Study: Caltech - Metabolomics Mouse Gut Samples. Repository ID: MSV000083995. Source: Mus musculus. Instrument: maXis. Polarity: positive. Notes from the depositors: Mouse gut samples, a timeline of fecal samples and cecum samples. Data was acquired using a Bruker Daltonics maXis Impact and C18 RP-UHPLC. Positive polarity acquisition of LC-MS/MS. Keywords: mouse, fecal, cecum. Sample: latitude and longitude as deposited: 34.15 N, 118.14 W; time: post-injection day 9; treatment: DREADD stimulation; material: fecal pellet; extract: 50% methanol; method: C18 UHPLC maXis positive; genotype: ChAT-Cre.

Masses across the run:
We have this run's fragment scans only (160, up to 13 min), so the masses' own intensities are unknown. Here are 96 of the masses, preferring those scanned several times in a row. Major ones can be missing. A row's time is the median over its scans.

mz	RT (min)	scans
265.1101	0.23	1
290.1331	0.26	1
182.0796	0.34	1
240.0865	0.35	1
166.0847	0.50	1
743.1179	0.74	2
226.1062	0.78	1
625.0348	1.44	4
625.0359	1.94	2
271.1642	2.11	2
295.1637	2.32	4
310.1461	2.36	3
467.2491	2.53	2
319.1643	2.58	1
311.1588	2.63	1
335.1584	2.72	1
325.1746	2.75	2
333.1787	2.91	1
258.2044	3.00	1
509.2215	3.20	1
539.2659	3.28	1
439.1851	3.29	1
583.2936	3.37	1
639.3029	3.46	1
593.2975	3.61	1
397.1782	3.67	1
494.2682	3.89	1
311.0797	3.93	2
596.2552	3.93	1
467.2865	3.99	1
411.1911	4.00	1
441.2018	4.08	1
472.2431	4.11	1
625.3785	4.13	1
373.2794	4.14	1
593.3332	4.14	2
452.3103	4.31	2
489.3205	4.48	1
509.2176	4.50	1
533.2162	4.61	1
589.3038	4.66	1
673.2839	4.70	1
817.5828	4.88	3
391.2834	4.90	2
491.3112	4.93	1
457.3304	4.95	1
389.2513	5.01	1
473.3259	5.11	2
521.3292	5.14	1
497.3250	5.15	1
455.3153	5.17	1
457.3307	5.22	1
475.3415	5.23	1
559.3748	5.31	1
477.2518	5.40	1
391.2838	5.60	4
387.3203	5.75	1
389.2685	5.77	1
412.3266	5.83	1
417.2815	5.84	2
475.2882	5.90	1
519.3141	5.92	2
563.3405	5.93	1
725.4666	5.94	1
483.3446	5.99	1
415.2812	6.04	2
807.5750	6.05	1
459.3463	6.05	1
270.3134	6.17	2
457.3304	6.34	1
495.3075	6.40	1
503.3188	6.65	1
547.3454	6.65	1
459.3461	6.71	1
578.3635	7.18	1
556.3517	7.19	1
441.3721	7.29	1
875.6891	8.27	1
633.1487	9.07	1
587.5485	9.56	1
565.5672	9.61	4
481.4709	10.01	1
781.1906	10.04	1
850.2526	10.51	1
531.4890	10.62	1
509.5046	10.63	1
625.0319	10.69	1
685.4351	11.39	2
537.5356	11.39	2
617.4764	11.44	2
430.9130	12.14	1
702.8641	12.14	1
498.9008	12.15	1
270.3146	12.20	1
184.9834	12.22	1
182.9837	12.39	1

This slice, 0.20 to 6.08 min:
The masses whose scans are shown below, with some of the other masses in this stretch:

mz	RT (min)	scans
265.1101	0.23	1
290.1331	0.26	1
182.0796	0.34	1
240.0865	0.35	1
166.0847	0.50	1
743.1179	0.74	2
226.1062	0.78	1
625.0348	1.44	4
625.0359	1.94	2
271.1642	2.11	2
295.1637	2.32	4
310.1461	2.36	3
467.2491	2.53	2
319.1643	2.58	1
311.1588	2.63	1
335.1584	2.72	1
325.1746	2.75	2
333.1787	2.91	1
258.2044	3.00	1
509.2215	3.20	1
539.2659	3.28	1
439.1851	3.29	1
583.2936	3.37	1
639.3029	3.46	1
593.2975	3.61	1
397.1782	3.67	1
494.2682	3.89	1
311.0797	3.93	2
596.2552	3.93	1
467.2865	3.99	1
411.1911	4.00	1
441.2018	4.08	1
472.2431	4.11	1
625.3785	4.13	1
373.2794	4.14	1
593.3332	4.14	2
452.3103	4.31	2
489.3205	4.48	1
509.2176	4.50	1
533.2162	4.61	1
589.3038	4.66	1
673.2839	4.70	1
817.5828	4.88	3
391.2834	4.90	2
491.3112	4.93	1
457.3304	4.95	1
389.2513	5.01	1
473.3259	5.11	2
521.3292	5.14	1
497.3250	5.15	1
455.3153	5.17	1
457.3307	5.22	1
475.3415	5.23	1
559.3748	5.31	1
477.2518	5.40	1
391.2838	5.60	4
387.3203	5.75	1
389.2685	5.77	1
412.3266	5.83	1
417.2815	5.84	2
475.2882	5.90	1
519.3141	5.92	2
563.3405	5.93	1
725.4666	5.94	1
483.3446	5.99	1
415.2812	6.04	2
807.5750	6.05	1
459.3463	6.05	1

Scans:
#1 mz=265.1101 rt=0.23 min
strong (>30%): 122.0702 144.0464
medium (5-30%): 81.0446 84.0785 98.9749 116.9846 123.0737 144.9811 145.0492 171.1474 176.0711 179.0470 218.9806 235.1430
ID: Ion formula probably C12H17N4OS+. Class: Diazines.
Peak assignments:
- 144.0464 = C6H10NOS+ (C6H7N3 lost)
- 122.0702 = C6H8N3+ (C6H9NOS lost)
- 81.0446 = C4H5N2+ (C8H12N2OS lost)

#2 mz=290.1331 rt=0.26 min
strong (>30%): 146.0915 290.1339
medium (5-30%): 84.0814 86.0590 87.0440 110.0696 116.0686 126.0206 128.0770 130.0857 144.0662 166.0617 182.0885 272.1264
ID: Ion formula probably C11H20N3O6+.
Peak assignments:
- 290.1339 = C11H20N3O6+ precursor
- 166.0617 = C9H10O3+•
- 146.0915 = C5H12N3O2+ (C6H8O4 lost)
- 144.0662 = C9H8N2+•
- 130.0857 = C6H12NO2+ (C5H8N2O4 lost)
- 116.0686 = C5H10NO2+ (C6H10N2O4 lost)
- 110.0696 = C5H8N3+ (C6H12O6 lost)
- 87.0440 = C4H7O2+
- 86.0590 = C4H8NO+

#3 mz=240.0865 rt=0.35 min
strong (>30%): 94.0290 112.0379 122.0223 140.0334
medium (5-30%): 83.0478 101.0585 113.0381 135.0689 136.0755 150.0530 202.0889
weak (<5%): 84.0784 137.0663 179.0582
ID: C11H14NO5+; most likely C11H13NO5 as [M+H]+. No structure assigned. Class: Pyridines and derivatives.
Peak assignments:
- 150.0530 = C8H8NO2+ (C3H6O3 lost)
- 140.0334 = C6H6NO3+ (C5H8O2 lost)
- 136.0755 = C8H10NO+ (C3H4O4 lost)
- 122.0223 = C6H4NO2+ (C5H10O3 lost)
- 113.0381 = C9H5+
- 112.0379 = C5H6NO2+ (C6H8O3 lost)
- 101.0585 = C5H9O2+ (C6H5NO3 lost)
- 94.0290 = C5H4NO+ (C6H10O4 lost)
- 83.0478 = C5H7O+ (C6H7NO4 lost)

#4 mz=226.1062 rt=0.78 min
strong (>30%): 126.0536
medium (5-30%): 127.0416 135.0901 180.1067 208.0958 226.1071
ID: Ion formula probably C11H16NO4+. This scan alone may not settle the call.
Peak assignments:
- 226.1071 = C11H16NO4+ precursor
- 208.0958 = C11H14NO3+ (H2O lost)
- 127.0416 = C9H5N+•
- 126.0536 = C6H8NO2+ (C5H8O2 lost)
Possible structures for C11H15NO4 [M+H]+ (probability):
- 5-(3-hydroxy-2-methyl-4-oxo-1-pyridinyl)pentanoic acid, Cc1c(O)c(=O)ccn1CCCCC(=O)O, p=16%
- not listed, p=84%

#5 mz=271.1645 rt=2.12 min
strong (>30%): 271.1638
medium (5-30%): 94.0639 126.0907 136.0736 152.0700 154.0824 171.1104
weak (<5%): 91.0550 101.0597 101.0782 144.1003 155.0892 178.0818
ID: C13H23N2O4+; most likely C13H22N2O4 as [M+H]+. No structure assigned. This scan alone may not settle the call.
Peak assignments:
- 271.1638 = C13H23N2O4+ precursor
- 171.1104 = C8H15N2O2+ (C5H8O2 lost)
- 152.0700 = C8H10NO2+ (C5H13NO2 lost)
- 144.1003 = C7H14NO2+ (C6H9NO2 lost)
- 136.0736 = C8H10NO+ (C5H13NO3 lost)
- 126.0907 = C7H12NO+ (C6H11NO3 lost)
- 101.0597 = C5H9O2+ (C8H14N2O2 lost)
- 94.0639 = C6H8N+ (C7H15NO4 lost)

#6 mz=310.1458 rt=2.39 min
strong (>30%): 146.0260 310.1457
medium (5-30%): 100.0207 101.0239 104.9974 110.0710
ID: C16H24NO3S+; most likely C16H23NO3S as [M+H]+. No structure assigned. Class: Carboxylic acids and derivatives.
Peak assignments:
- 310.1457 = C16H24NO3S+ precursor
- 146.0260 = C5H8NO2S+ (C11H16O lost)
- 100.0207 = C4H6NS+
Possible structures for C16H23NO3S [M+H]+ (probability):
- CCC(C)(C)c1ccc(OCC2NC(C(=O)O)CS2)cc1, p=16%
- Cc1ccc(C(C)(C)C)c(OCC2NC(C(=O)O)CS2)c1, p=4%
- not listed, p=80%

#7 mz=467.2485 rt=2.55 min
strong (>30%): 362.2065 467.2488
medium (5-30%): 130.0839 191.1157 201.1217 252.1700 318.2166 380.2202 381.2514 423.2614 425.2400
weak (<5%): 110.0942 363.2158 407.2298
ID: Ion formula probably C22H35N4O7+.
Peak assignments:
- 467.2488 = C22H35N4O7+ precursor
- 362.2065 = C19H28N3O4+ (C3H7NO3 lost)
- 201.1217 = C9H17N2O3+
- 191.1157 = C11H15N2O+
Possible structures for C22H34N4O7 [M+H]+ (probability):
- CC(=O)NC(CCCCN=c1ccn(CCCCC(NC(C)=O)C(=O)O)c(C)c1O)C(=O)O, p=23%
- not listed, p=77%

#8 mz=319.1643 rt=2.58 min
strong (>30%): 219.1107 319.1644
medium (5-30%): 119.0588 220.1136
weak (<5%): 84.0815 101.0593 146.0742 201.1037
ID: Low-mass fragments fit 119.0588 C7H7N2+. Tentative formulas, best first: C17H23N2O4+, score 0.30.

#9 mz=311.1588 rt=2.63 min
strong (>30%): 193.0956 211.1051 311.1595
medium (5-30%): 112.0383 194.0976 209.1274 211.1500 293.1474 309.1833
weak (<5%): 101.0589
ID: Ion formula probably C15H23N2O5+.
Peak assignments:
- 311.1595 = C15H23N2O5+ precursor
- 293.1474 = C15H21N2O4+ (H2O lost)
- 211.1051 = C10H15N2O3+ (C5H8O2 lost)
- 209.1274 = C11H17N2O2+ (C4H6O3 lost)
- 193.0956 = C10H13N2O2+ (C5H10O3 lost)
- 112.0383 = C5H6NO2+ (C10H17NO3 lost)
- 101.0589 = C5H9O2+

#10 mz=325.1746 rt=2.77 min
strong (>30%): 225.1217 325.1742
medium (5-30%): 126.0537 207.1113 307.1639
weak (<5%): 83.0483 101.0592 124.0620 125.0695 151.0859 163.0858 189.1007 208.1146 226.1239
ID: Tentative formulas, best first: C16H25N2O5+, score 0.88. Top candidate: [M+H]+ of C16H24N2O5. If C16H25N2O5+: fragment formulas: 307.1639 C16H23N2O4+, 225.1217 C11H17N2O3+, 207.1113 C11H15N2O2+, 189.1007 C11H13N2O+, 163.0858 C9H11N2O+, 151.0859 C8H11N2O+, 126.0537 C6H8NO2+, 125.0695 C6H9N2O+, 101.0592 C5H9O2+, 83.0483 C5H7O+.

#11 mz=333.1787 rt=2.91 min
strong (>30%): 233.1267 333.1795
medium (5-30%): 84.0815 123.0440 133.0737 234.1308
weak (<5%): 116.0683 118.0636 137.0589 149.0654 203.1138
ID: Low-mass fragments fit 123.0440 C7H7O2+, 118.0636 C8H8N+. Tentative formulas, best first: C18H25N2O4+, score 0.08.

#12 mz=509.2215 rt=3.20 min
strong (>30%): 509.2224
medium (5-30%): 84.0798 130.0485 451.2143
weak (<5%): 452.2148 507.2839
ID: Low-mass fragments fit 130.0485 C5H8NO3+, 84.0798 C5H10N+. Possible markers: 84.0798 (lysine or pipecolate immonium).

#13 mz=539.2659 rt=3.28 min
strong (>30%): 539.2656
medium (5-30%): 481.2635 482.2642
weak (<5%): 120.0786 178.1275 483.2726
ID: Ion C27H33F2N8O2+; neutral C27H32F2N8O2, RDBE 15; structure open.
Peak assignments:
- 539.2656 = C27H33F2N8O2+ precursor
- 483.2726 = C25H33F2N8+ (C2O2 lost)
- 178.1275 = C5H16N5O2+
- 120.0786 = C8H10N+

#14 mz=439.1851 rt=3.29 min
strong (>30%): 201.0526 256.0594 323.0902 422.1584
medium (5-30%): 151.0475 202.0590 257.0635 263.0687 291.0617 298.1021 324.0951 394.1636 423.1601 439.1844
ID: C24H27N2O6+; most likely C24H26N2O6 as [M+H]+. No structure assigned.
Peak assignments:
- 439.1844 = C24H27N2O6+ precursor
- 422.1584 = C24H24NO6+ (NH3 lost)
- 394.1636 = C23H24NO5+ (CH3NO lost)
- 323.0902 = C19H15O5+ (C5H12N2O lost)
- 291.0617 = C18H11O4+ (C6H16N2O2 lost)
- 263.0687 = C17H11O3+ (C7H16N2O3 lost)
- 256.0594 = C14H10NO4+ (C10H17NO2 lost)
- 201.0526 = C12H9O3+

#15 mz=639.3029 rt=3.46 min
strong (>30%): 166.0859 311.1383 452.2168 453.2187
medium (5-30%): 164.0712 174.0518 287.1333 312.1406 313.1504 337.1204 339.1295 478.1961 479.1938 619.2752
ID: Low-mass fragments fit 166.0859 C9H12NO2+.

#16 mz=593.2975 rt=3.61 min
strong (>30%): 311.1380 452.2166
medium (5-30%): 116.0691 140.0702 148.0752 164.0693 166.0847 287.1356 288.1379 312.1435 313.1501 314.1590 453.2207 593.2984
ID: C32H41N4O7+; most likely C32H40N4O7 as [M+H]+. No structure assigned. Class: Tetrapyrroles and derivatives.
Peak assignments:
- 593.2984 = C32H41N4O7+ precursor
- 313.1501 = C18H21N2O3+
- 287.1356 = C16H19N2O3+
- 166.0847 = C9H12NO2+
- 164.0693 = C9H10NO2+
- 148.0752 = C9H10NO+
- 140.0702 = C7H10NO2+
- 116.0691 = C5H10NO2+

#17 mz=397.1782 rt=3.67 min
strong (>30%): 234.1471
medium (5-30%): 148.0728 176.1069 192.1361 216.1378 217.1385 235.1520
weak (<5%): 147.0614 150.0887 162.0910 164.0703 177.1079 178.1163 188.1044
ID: Ion formula probably C19H29N2O5S+. Class: Carboxylic acids and derivatives.
Peak assignments:
- 234.1471 = C14H20NO2+ (C5H9NO3S lost)
- 216.1378 = C14H18NO+ (C5H11NO4S lost)
- 192.1361 = C12H18NO+

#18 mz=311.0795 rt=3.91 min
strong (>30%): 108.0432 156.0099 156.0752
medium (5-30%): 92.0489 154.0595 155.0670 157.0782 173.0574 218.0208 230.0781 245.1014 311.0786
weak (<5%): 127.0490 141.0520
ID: [M+H]+ of C12H14N4O4S, probably Sulfadimethoxine, COc1cc(NS(=O)(=O)c2ccc(N)cc2)nc(OC)n1. Class: Benzene and substituted derivatives.
Peak assignments:
- 311.0786 = C12H15N4O4S+ precursor
- 245.1014 = C12H13N4O2+ (H2O2S lost)
- 218.0208 = C6H8N3O4S+ (C6H7N lost)
- 156.0752 = C6H10N3O2+ (C6H5NO2S lost)
- 156.0099 = C6H6NO2S+ (C6H9N3O2 lost)
- 154.0595 = C6H8N3O2+ (C6H7NO2S lost)
- 127.0490 = C5H7N2O2+ (C7H8N2O2S lost)
- 108.0432 = C6H6NO+
- 92.0489 = C6H6N+
Possible structures for C12H14N4O4S [M+H]+ (probability):
- Sulfadimethoxine, COc1cc(NS(=O)(=O)c2ccc(N)cc2)nc(OC)n1, p=79%
- sulphamoprine, COc1cc(OC)nc(NS(=O)(=O)c2ccc(N)cc2)n1, p=9%
- Sulfadoxine, COc1ncnc(NS(=O)(=O)c2ccc(N)cc2)c1OC, p=5%
- not listed, p=7%

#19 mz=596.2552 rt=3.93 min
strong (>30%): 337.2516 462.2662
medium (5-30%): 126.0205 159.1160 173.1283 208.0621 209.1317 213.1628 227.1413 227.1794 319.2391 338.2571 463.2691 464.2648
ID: [M+H]+ of C26H45NO10S2; a weak lead is 3-Sulfocholyltaurine, CC(CCC(=O)NCCS(=O)(=O)O)C1CCC2C3C(O)CC4CC(OS(=O)(=O)O)CCC4(C)C3CC(O)C12C or something close to it. Class: Steroids and steroid derivatives.
Peak assignments:
- 464.2648 = C22H42NO7S+ (C4H4O3S lost)
- 319.2391 = C24H31+
- 227.1794 = C14H27S+
- 227.1413 = C16H19O+
- 213.1628 = C16H21+
- 209.1317 = C16H17+
- 208.0621 = C7H14NO4S+
- 159.1160 = C12H15+
- 126.0205 = C2H8NO3S+
Possible structures for C26H45NO10S2 [M+H]+ (probability):
- 3-Sulfocholyltaurine, CC(CCC(=O)NCCS(=O)(=O)O)C1CCC2C3C(O)CC4CC(OS(=O)(=O)O)CCC4(C)C3CC(O)C12C, p=40%
- CC(CCC(=O)NCCS(=O)(=O)O)C1CCC2C3C(OS(=O)(=O)O)CC4CC(O)CCC4(C)C3CC(O)C12C, p=13%
- CC(CCC(=O)NCCS(=O)(=O)O)C1CCC2C3C(OS(=O)(=O)O)C(O)C4CC(O)CCC4(C)C3CCC12C, p=6%
- not listed, p=41%

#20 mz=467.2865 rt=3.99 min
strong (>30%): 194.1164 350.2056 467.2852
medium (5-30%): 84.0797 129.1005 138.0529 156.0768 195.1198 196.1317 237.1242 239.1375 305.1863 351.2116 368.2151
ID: Low-mass fragments fit 84.0797 C5H10N+. Possible markers: 84.0797 (lysine or pipecolate immonium). Tentative formulas, best first: C23H39N4O6+, score 0.25.

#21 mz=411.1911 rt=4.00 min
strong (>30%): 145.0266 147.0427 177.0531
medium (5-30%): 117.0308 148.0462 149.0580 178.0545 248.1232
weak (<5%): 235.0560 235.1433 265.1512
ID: [M+H]+ of C23H26N2O5, probably COc1cc(C=CC(=O)NCCCCNC(=O)C=Cc2ccc(O)cc2)ccc1O. Class: Cinnamic acids and derivatives.
Peak assignments:
- 265.1512 = C14H21N2O3+ (C9H6O2 lost)
- 235.1433 = C13H19N2O2+ (C10H8O3 lost)
- 177.0531 = C10H9O3+ feruloyl acylium
- 149.0580 = C9H9O2+
- 147.0427 = C9H7O2+ coumaroyl acylium
- 145.0266 = C9H5O2+
Possible structures for C23H26N2O5 [M+H]+ (probability):
- COc1cc(C=CC(=O)NCCCCNC(=O)C=Cc2ccc(O)cc2)ccc1O, p=72%
- Coumaroyl feruloylputrescine, COc1cc(C=CC(=O)N(CCCCN)C(=O)C=Cc2ccc(O)cc2)ccc1O, p=4%
- not listed, p=24%

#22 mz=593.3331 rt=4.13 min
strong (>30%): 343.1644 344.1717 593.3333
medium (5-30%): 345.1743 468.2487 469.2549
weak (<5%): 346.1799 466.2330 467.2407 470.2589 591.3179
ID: C33H45N4O6+; most likely C33H44N4O6 as [M+H]+. No structure assigned. Class: Tetrapyrroles and derivatives.
Peak assignments:
- 593.3333 = C33H45N4O6+ precursor
- 469.2549 = C28H37O6+ (C5H8N4 lost)
- 468.2487 = C31H34NO3+
- 344.1717 = C22H22N3O+
Possible structures for C33H44N4O6 [M+H]+ (probability):
- CCC1=C(C)C(=O)NC1CC1=NC(=Cc2[nH]c(CC3NC(=O)C(CC)C3C)c(C)c2CCC(=O)O)C(CCC(=O)O)=C1C (in silico), p=12%
- CCC=C(C)C(Cc1[nH]c(C=C2N=C(CC3NC(=O)C(C)=C3CC)C(C)=C2CCC(=O)O)c(CCC(=O)O)c1C)NC=O, p=4%
- not listed, p=84%

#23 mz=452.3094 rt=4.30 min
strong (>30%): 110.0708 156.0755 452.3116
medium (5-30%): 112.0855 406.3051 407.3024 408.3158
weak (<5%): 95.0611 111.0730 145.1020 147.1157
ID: Level 3: related to *NC(Cc1ncc[nH]1)C(=O)O with * = one 18:2 acyl chain, with +H2O2 (+34.0055 Da). So [M+H]+ of C24H41N3O5. Reads as two hydroxyls across a double bond. The link is tentative.
Peak assignments:
- 452.3116 = C24H42N3O5+ precursor
- 406.3051 = C23H40N3O3+ (CH2O2 lost)
- 156.0755 = C6H10N3O2+
- 112.0855 = C5H10N3+
- 110.0708 = C5H8N3+

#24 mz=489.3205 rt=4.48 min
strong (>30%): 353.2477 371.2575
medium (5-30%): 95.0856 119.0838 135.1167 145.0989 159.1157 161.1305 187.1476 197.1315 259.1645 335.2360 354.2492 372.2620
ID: The ion is C29H45O6+. This scan alone may not settle the call.

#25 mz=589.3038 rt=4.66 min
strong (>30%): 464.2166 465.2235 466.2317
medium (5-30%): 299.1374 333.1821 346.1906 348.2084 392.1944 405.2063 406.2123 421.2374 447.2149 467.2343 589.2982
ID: C33H41N4O6+; most likely C33H40N4O6 as [M+H]+. No structure assigned. Class: Tetrapyrroles and derivatives.
Peak assignments:
- 589.2982 = C33H41N4O6+ precursor
- 465.2235 = C28H33O6+ (C5H8N4 lost)
- 421.2374 = C28H29N4+ (C5H12O6 lost)
- 406.2123 = C29H28NO+ (C4H13N3O5 lost)
- 348.2084 = C15H30N3O6+
- 333.1821 = C23H25O2+
- 299.1374 = C17H19N2O3+
Possible structures for C33H40N4O6 [M+H]+ (probability):
- CC=C1C(=CC2=NC(=Cc3[nH]c(CC4NC(=O)C(CC)=C4C)c(C)c3CCC(=O)O)C(CCC(=O)O)=C2C)NC(=O)C1C (in silico), p=13%
- not listed, p=87%

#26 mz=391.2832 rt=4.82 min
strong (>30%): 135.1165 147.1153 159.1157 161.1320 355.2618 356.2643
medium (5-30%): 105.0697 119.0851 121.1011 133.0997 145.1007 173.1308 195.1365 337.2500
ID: C24H39O4+; most likely C24H40O5 as [M+H-H2O]+. No structure assigned. Class: Steroids and steroid derivatives.
Peak assignments:
- 355.2618 = C24H35O2+ (2 H2O lost)
- 337.2500 = C24H33O+ (3 H2O lost)
- 195.1365 = C12H19O2+ (C12H20O2 lost)
- 173.1308 = C13H17+
- 161.1320 = C12H17+
- 159.1157 = C12H15+
- 147.1153 = C11H15+
- 145.1007 = C11H13+
- 135.1165 = C10H15+
- 133.0997 = C10H13+
- 121.1011 = C9H13+
- 119.0851 = C9H11+
- 105.0697 = C8H9+
Possible structures (probability):
- 3alpha,12alpha-Dihydroxy-5beta-chol-8-en-24-oic Acid, CC(CCC(=O)O)C1CCC2C3=C(CC(O)C21C)C1(C)CCC(O)CC1CC3 as [M+H]+, p=16%
- cholic acid, CC(CCC(=O)O)C1CCC2C3C(O)CC4CC(O)CCC4(C)C3CC(O)C12C as [M+H-H2O]+, p=10%
- avicholic acid, CC(CCC(=O)O)C1C(O)CC2C3C(O)CC4CC(O)CCC4(C)C3CCC21C as [M+H-H2O]+, p=3%
- not listed, p=71%

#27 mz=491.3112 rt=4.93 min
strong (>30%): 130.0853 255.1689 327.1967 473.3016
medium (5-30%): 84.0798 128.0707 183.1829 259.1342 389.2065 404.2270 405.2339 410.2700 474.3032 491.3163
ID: Ion formula probably C27H43N2O6+. This scan alone may not settle the call.
Peak assignments:
- 405.2339 = C22H33N2O5+ (C5H10O lost)
- 404.2270 = C22H32N2O5+•
- 327.1967 = C24H25N+•
- 259.1342 = C19H17N+•
- 255.1689 = C13H23N2O3+
- 183.1829 = C11H23N2+
- 130.0853 = C6H12NO2+
- 84.0798 = C5H10N+

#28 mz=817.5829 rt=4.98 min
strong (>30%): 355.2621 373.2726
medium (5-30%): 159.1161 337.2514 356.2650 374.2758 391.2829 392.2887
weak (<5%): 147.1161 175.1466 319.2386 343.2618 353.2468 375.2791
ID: Appears at about the same time as scan 26, and the two masses fit one molecule, C24H40O5, as [M+H-H2O]+ there and [2M+H]+ here. So this ion is probably C48H81O10+.
Peak assignments:
- 391.2829 = C24H39O4+
- 373.2726 = C24H37O3+
- 355.2621 = C24H35O2+
- 343.2618 = C23H35O2+
- 337.2514 = C24H33O+
- 159.1161 = C12H15+

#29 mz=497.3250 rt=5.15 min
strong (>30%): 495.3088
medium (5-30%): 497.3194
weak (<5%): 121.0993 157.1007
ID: The ion is C29H46NaO5+. Another ion of the same compound would help confirm this.

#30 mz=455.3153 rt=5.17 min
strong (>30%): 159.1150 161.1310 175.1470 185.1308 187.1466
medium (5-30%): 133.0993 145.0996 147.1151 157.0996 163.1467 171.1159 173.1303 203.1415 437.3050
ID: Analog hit: Asiatic Acid | CC1CCC2(C(=O)O)CCC3(C)C(=CCC4C5(C)CC(O)C(O)C(C)(CO)C5CCC43C)C2C1C | [M+H-H2O]+ | delta -16.0313 | -CH4. That gives C29H43O4+. The formula is firmer than the structure.
Peak assignments:
- 203.1415 = C14H19O+
- 187.1466 = C14H19+
- 185.1308 = C14H17+
- 175.1470 = C13H19+
- 173.1303 = C13H17+
- 171.1159 = C13H15+
- 163.1467 = C12H19+
- 161.1310 = C12H17+
- 159.1150 = C12H15+
- 157.0996 = C12H13+
- 147.1151 = C11H15+
- 145.0996 = C11H13+
- 133.0993 = C10H13+

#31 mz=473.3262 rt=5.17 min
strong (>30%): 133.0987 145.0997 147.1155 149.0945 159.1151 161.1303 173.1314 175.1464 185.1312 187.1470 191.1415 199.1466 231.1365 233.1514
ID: Level 3: related to the [M+H]+ ion of a known compound, C=C(C)C1CCC2(C(=O)O)CCC3(C)C(CCC4C5(C)CCC(=O)C(C)(C)C5C(O)CC43C)C12, with +O -CH2 (+1.9793 Da). So [M+H]+ of C29H44O5. The formula is firmer than the structure.
Peak assignments:
- 233.1514 = C15H21O2+
- 199.1466 = C15H19+
- 191.1415 = C13H19O+
- 187.1470 = C14H19+
- 185.1312 = C14H17+
- 175.1464 = C13H19+
- 173.1314 = C13H17+
- 161.1303 = C12H17+
- 159.1151 = C12H15+
- 149.0945 = C10H13O+
- 147.1155 = C11H15+
- 145.0997 = C11H13+

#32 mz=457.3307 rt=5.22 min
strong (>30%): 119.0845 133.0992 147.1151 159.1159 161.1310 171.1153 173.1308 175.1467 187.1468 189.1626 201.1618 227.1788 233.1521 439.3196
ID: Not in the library, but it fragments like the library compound (C=C(C)C1CCC2(C(=O)O)CCC3(C)C(CCC4C5(C)CCC(=O)C(C)(C)C5C(O)CC43C)C12) offset by -14.0157 = -CH2. That gives C29H44O4 ([M+H]+). The formula is firmer than the structure.
Peak assignments:
- 439.3196 = C29H43O3+ (H2O lost)
- 201.1618 = C15H21+
- 189.1626 = C14H21+
- 187.1468 = C14H19+
- 175.1467 = C13H19+
- 173.1308 = C13H17+
- 171.1153 = C13H15+
- 161.1310 = C12H17+
- 159.1159 = C12H15+
- 147.1151 = C11H15+
- 133.0992 = C10H13+
- 119.0845 = C9H11+

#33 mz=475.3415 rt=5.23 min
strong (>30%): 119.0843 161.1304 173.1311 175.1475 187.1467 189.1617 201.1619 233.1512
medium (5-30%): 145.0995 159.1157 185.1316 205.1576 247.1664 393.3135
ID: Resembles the [M+H]+ spectrum of ilexgeninA (CC1CCC2(C(=O)O)CCC3(C)C(=CCC4C5(C)CCC(O)C(C)(C(=O)O)C5CCC43C)C2C1(C)O, m/z 503.3367); the precursor differs by -CO. Likely C29H46O5, observed as [M+H]+. The scaffold is a hypothesis.
Peak assignments:
- 393.3135 = C28H41O+
- 247.1664 = C16H23O2+
- 201.1619 = C15H21+
- 189.1617 = C14H21+
- 187.1467 = C14H19+
- 185.1316 = C14H17+
- 175.1475 = C13H19+
- 173.1311 = C13H17+
- 161.1304 = C12H17+
- 159.1157 = C12H15+
- 145.0995 = C11H13+
- 119.0843 = C9H11+

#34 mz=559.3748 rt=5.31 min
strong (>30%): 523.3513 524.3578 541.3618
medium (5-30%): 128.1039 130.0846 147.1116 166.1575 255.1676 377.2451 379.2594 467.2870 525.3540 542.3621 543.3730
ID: Neutral losses: H2O to 541.3618, 2 H2O to 523.3513. Low-mass fragments fit 166.1575 C11H20N+.

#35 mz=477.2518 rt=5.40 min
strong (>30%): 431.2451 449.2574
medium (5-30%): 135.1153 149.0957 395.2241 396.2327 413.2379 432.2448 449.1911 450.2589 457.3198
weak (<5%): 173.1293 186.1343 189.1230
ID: Neutral losses: CH2O2 to 431.2451. Low-mass fragments fit 149.0957 C10H13O+, 135.1153 C10H15+.

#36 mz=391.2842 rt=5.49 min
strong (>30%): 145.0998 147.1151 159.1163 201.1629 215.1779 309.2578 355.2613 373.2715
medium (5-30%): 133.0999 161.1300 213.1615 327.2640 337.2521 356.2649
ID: C24H39O4+; most likely C24H38O4 as [M+H]+. No structure assigned. Class: Steroids and steroid derivatives.
Peak assignments:
- 373.2715 = C24H37O3+ (H2O lost)
- 355.2613 = C24H35O2+ (2 H2O lost)
- 327.2640 = C23H35O+ (CH2O2 + H2O lost)
- 215.1779 = C16H23+ (C8H16O4 lost)
- 213.1615 = C16H21+ (C8H18O4 lost)
- 201.1629 = C15H21+ (C9H18O4 lost)
- 161.1300 = C12H17+
- 159.1163 = C12H15+
- 147.1151 = C11H15+
- 145.0998 = C11H13+
- 133.0999 = C10H13+
Possible structures (probability):
- CC(CCC(=O)O)C1CCC2C3CC(=O)C4CC(O)CCC4(C)C3CCC12C as [M+H]+, p=16%
- 3beta,7beta-Dihydroxychol-5-en-24-oic Acid, CC(CCC(=O)O)C1CCC2C3C(O)C=C4CC(O)CCC4(C)C3CCC12C as [M+H]+, p=6%
- Muricholic acid, CC(CCC(=O)O)C1CCC2C3C(O)C(O)C4CC(O)CCC4(C)C3CCC12C as [M+H-H2O]+, p=4%
- 12alpha-hydroxy-3-oxo-5beta-cholan-24-oate, CC(CCC(=O)O)C1CCC2C3CCC4CC(=O)CCC4(C)C3CC(O)C12C as [M+H]+, p=4%
- not listed, p=70%

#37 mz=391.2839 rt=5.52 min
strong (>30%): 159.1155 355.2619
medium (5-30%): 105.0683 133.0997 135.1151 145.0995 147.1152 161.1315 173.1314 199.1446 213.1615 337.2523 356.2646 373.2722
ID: C24H39O4+; most likely C24H40O5 as [M+H-H2O]+. No structure assigned. Class: Steroids and steroid derivatives.
Peak assignments:
- 373.2722 = C24H37O3+ (H2O lost)
- 355.2619 = C24H35O2+ (2 H2O lost)
- 213.1615 = C16H21+ (C8H18O4 lost)
- 173.1314 = C13H17+
- 161.1315 = C12H17+
- 159.1155 = C12H15+
- 147.1152 = C11H15+
- 145.0995 = C11H13+
- 135.1151 = C10H15+
- 133.0997 = C10H13+
- 105.0683 = C8H9+
Possible structures (probability):
- 3alpha,12alpha-Dihydroxy-5beta-chol-8-en-24-oic Acid, CC(CCC(=O)O)C1CCC2C3=C(CC(O)C21C)C1(C)CCC(O)CC1CC3 as [M+H]+, p=16%
- cholic acid, CC(CCC(=O)O)C1CCC2C3C(O)CC4CC(O)CCC4(C)C3CC(O)C12C as [M+H-H2O]+, p=10%
- avicholic acid, CC(CCC(=O)O)C1C(O)CC2C3C(O)CC4CC(O)CCC4(C)C3CCC21C as [M+H-H2O]+, p=3%
- not listed, p=71%

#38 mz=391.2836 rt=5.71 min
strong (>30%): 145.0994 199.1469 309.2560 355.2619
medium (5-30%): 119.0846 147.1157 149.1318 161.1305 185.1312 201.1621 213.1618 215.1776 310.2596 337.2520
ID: [M+H]+ of 12-Ketolithocholic acid (C24H38O4); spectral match. CC(CCC(=O)O)C1CCC2C3CCC4CC(O)CCC4(C)C3CC(=O)C12C No standard was run, so an isomer is possible. Belongs to Lipids and lipid-like molecules > Steroids and steroid derivatives.
Peak assignments:
- 355.2619 = C24H35O2+ (2 H2O lost)
- 309.2560 = C23H33+
- 215.1776 = C16H23+ (C8H16O4 lost)
- 213.1618 = C16H21+ (C8H18O4 lost)
- 201.1621 = C15H21+ (C9H18O4 lost)
- 199.1469 = C15H19+ (C9H20O4 lost)
- 185.1312 = C14H17+
- 161.1305 = C12H17+
- 149.1318 = C11H17+
- 147.1157 = C11H15+
- 145.0994 = C11H13+
- 119.0846 = C9H11+

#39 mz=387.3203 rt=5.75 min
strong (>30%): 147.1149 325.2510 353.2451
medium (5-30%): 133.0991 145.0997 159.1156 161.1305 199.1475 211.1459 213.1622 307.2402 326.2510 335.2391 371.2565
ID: Ion formula probably C21H43N2O4+. This spectrum alone may not be enough to confirm it.

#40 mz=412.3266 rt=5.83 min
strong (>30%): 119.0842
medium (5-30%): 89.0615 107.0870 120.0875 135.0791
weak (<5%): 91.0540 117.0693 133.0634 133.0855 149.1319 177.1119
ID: Tentatively CCCCCCCCOCCOCCOCCOCCOCCOCCO (C20H42O7, [M+NH4]+). Class: Organooxygen compounds.
Peak assignments:
- 135.0791 = C9H11O+
- 133.0855 = C6H13O3+
- 119.0842 = C9H11+
- 91.0540 = C7H7+
Possible structures for C20H42O7 [M+NH4]+ (probability):
- CCCCCCCCOCCOCCOCCOCCOCCOCCO, p=55%
- not listed, p=45%

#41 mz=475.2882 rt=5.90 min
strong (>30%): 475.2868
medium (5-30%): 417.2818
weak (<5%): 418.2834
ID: C22H44NaO9+; most likely C22H44O9 as [M+Na]+. No structure assigned.
Peak assignments:
- 475.2868 = C22H44NaO9+ precursor
- 417.2818 = C22H41O7+
Possible structures for C22H44O9 [M+Na]+ (probability):
- CCCCCCCCOCCOCCOCCOCCOCCOCCOCC(=O)O, p=46%
- not listed, p=54%

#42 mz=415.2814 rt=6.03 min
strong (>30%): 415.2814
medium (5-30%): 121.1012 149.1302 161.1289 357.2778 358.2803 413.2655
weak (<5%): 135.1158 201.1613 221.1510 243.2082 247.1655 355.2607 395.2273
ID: The ion is C24H40NaO4+. Class: Steroids and steroid derivatives.
Peak assignments:
- 415.2814 = C24H40NaO4+ precursor
- 357.2778 = C24H37O2+
- 355.2607 = C24H35O2+
- 243.2082 = C18H27+ (C6H13NaO4 lost)
- 221.1510 = C14H21O2+ (C10H19NaO2 lost)
- 201.1613 = C15H21+
- 149.1302 = C11H17+
- 135.1158 = C10H15+
- 121.1012 = C9H13+

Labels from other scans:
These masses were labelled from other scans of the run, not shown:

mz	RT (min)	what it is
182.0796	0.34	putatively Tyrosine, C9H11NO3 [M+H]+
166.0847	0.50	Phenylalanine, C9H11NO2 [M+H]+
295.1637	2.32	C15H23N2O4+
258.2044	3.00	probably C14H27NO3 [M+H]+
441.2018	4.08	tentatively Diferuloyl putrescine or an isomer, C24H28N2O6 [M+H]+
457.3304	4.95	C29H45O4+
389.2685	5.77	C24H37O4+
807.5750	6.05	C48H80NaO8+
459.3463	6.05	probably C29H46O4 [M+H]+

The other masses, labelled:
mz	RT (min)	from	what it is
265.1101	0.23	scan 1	tentatively C12H17N4OS+
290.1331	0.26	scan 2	tentatively C11H20N3O6+
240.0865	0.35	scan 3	probably C11H13NO5 [M+H]+
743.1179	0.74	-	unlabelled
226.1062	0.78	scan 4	tentatively C11H16NO4+
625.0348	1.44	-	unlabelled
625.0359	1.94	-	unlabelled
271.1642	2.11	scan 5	probably C13H22N2O4 [M+H]+
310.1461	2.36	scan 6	probably C16H23NO3S [M+H]+
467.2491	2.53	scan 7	tentatively C22H35N4O7+
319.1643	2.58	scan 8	unlabelled
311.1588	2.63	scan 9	tentatively C15H23N2O5+
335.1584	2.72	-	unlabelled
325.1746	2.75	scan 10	unlabelled
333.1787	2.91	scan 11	unlabelled
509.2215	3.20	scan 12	unlabelled
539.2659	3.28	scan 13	C27H33F2N8O2+
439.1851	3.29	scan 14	probably C24H26N2O6 [M+H]+
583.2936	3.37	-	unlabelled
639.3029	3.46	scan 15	unlabelled
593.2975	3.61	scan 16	probably C32H40N4O7 [M+H]+
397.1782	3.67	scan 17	tentatively C19H29N2O5S+
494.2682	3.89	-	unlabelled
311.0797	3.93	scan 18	likely Sulfadimethoxine, C12H14N4O4S [M+H]+, often an added standard
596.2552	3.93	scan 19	tentatively 3-Sulfocholyltaurine or an isomer, C26H45NO10S2 [M+H]+
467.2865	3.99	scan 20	unlabelled
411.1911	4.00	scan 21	likely COc1cc(C=CC(=O)NCCCCNC(=O)C=Cc2ccc(O)cc2)ccc1O, C23H26N2O5 [M+H]+
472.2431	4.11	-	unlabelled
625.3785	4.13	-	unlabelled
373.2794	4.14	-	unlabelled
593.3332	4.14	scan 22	probably C33H44N4O6 [M+H]+
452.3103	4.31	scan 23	probably C24H41N3O5 [M+H]+
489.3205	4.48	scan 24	probably C29H45O6+
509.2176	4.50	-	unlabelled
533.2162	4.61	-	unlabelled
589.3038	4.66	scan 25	probably C33H40N4O6 [M+H]+
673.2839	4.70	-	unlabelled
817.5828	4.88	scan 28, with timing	probably [2M+H]+ of the molecule that gives 391.2834 (C24H40O5)
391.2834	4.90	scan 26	probably C24H40O5 [M+H-H2O]+
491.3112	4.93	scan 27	tentatively C27H43N2O6+
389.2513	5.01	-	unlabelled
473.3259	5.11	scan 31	probably C29H44O5 [M+H]+
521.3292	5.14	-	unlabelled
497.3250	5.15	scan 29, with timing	probably [M+Na]+ of the molecule that gives 475.3415 (C29H46O5)
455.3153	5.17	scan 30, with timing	probably [M+H-H2O]+ of the molecule that gives 473.3259 (C29H44O5)
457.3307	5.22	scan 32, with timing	probably [M+H-H2O]+ of the molecule that gives 475.3415 (C29H46O5)
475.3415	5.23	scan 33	probably C29H46O5 [M+H]+
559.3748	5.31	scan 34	unlabelled
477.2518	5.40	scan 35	unlabelled
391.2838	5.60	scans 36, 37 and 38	putatively 12-Ketolithocholic acid, C24H38O4 [M+H]+
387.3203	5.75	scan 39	tentatively C21H43N2O4+
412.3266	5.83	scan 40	tentatively CCCCCCCCOCCOCCOCCOCCOCCOCCO, C20H42O7 [M+NH4]+, usually a lab contaminant
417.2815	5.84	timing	probably [M+Na]+ of the molecule that gives 412.3266 (tentatively CCCCCCCCOCCOCCOCCOCCOCCOCCO), usually a lab contaminant
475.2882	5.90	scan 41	probably C22H44O9 [M+Na]+
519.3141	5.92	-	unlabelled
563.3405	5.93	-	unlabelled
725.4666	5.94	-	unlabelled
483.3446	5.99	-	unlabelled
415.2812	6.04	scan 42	C24H40NaO4+

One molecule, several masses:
- At 4.90 min, 2 masses probably come from one molecule, C24H40O5: 391.2834 [M+H-H2O]+ and 817.5828 [2M+H]+.
- At 5.11 min, 2 masses probably come from one molecule, C29H44O5: 473.3259 [M+H]+ and 455.3153 [M+H-H2O]+.
- At 5.23 min, 3 masses probably come from one molecule, C29H46O5: 475.3415 [M+H]+, 497.3250 [M+Na]+ and 457.3307 [M+H-H2O]+.
- At 5.83 min, 2 masses probably come from one molecule, tentatively CCCCCCCCOCCOCCOCCOCCOCCOCCO (C20H42O7), usually a lab contaminant: 412.3266 [M+NH4]+ and 417.2815 [M+Na]+.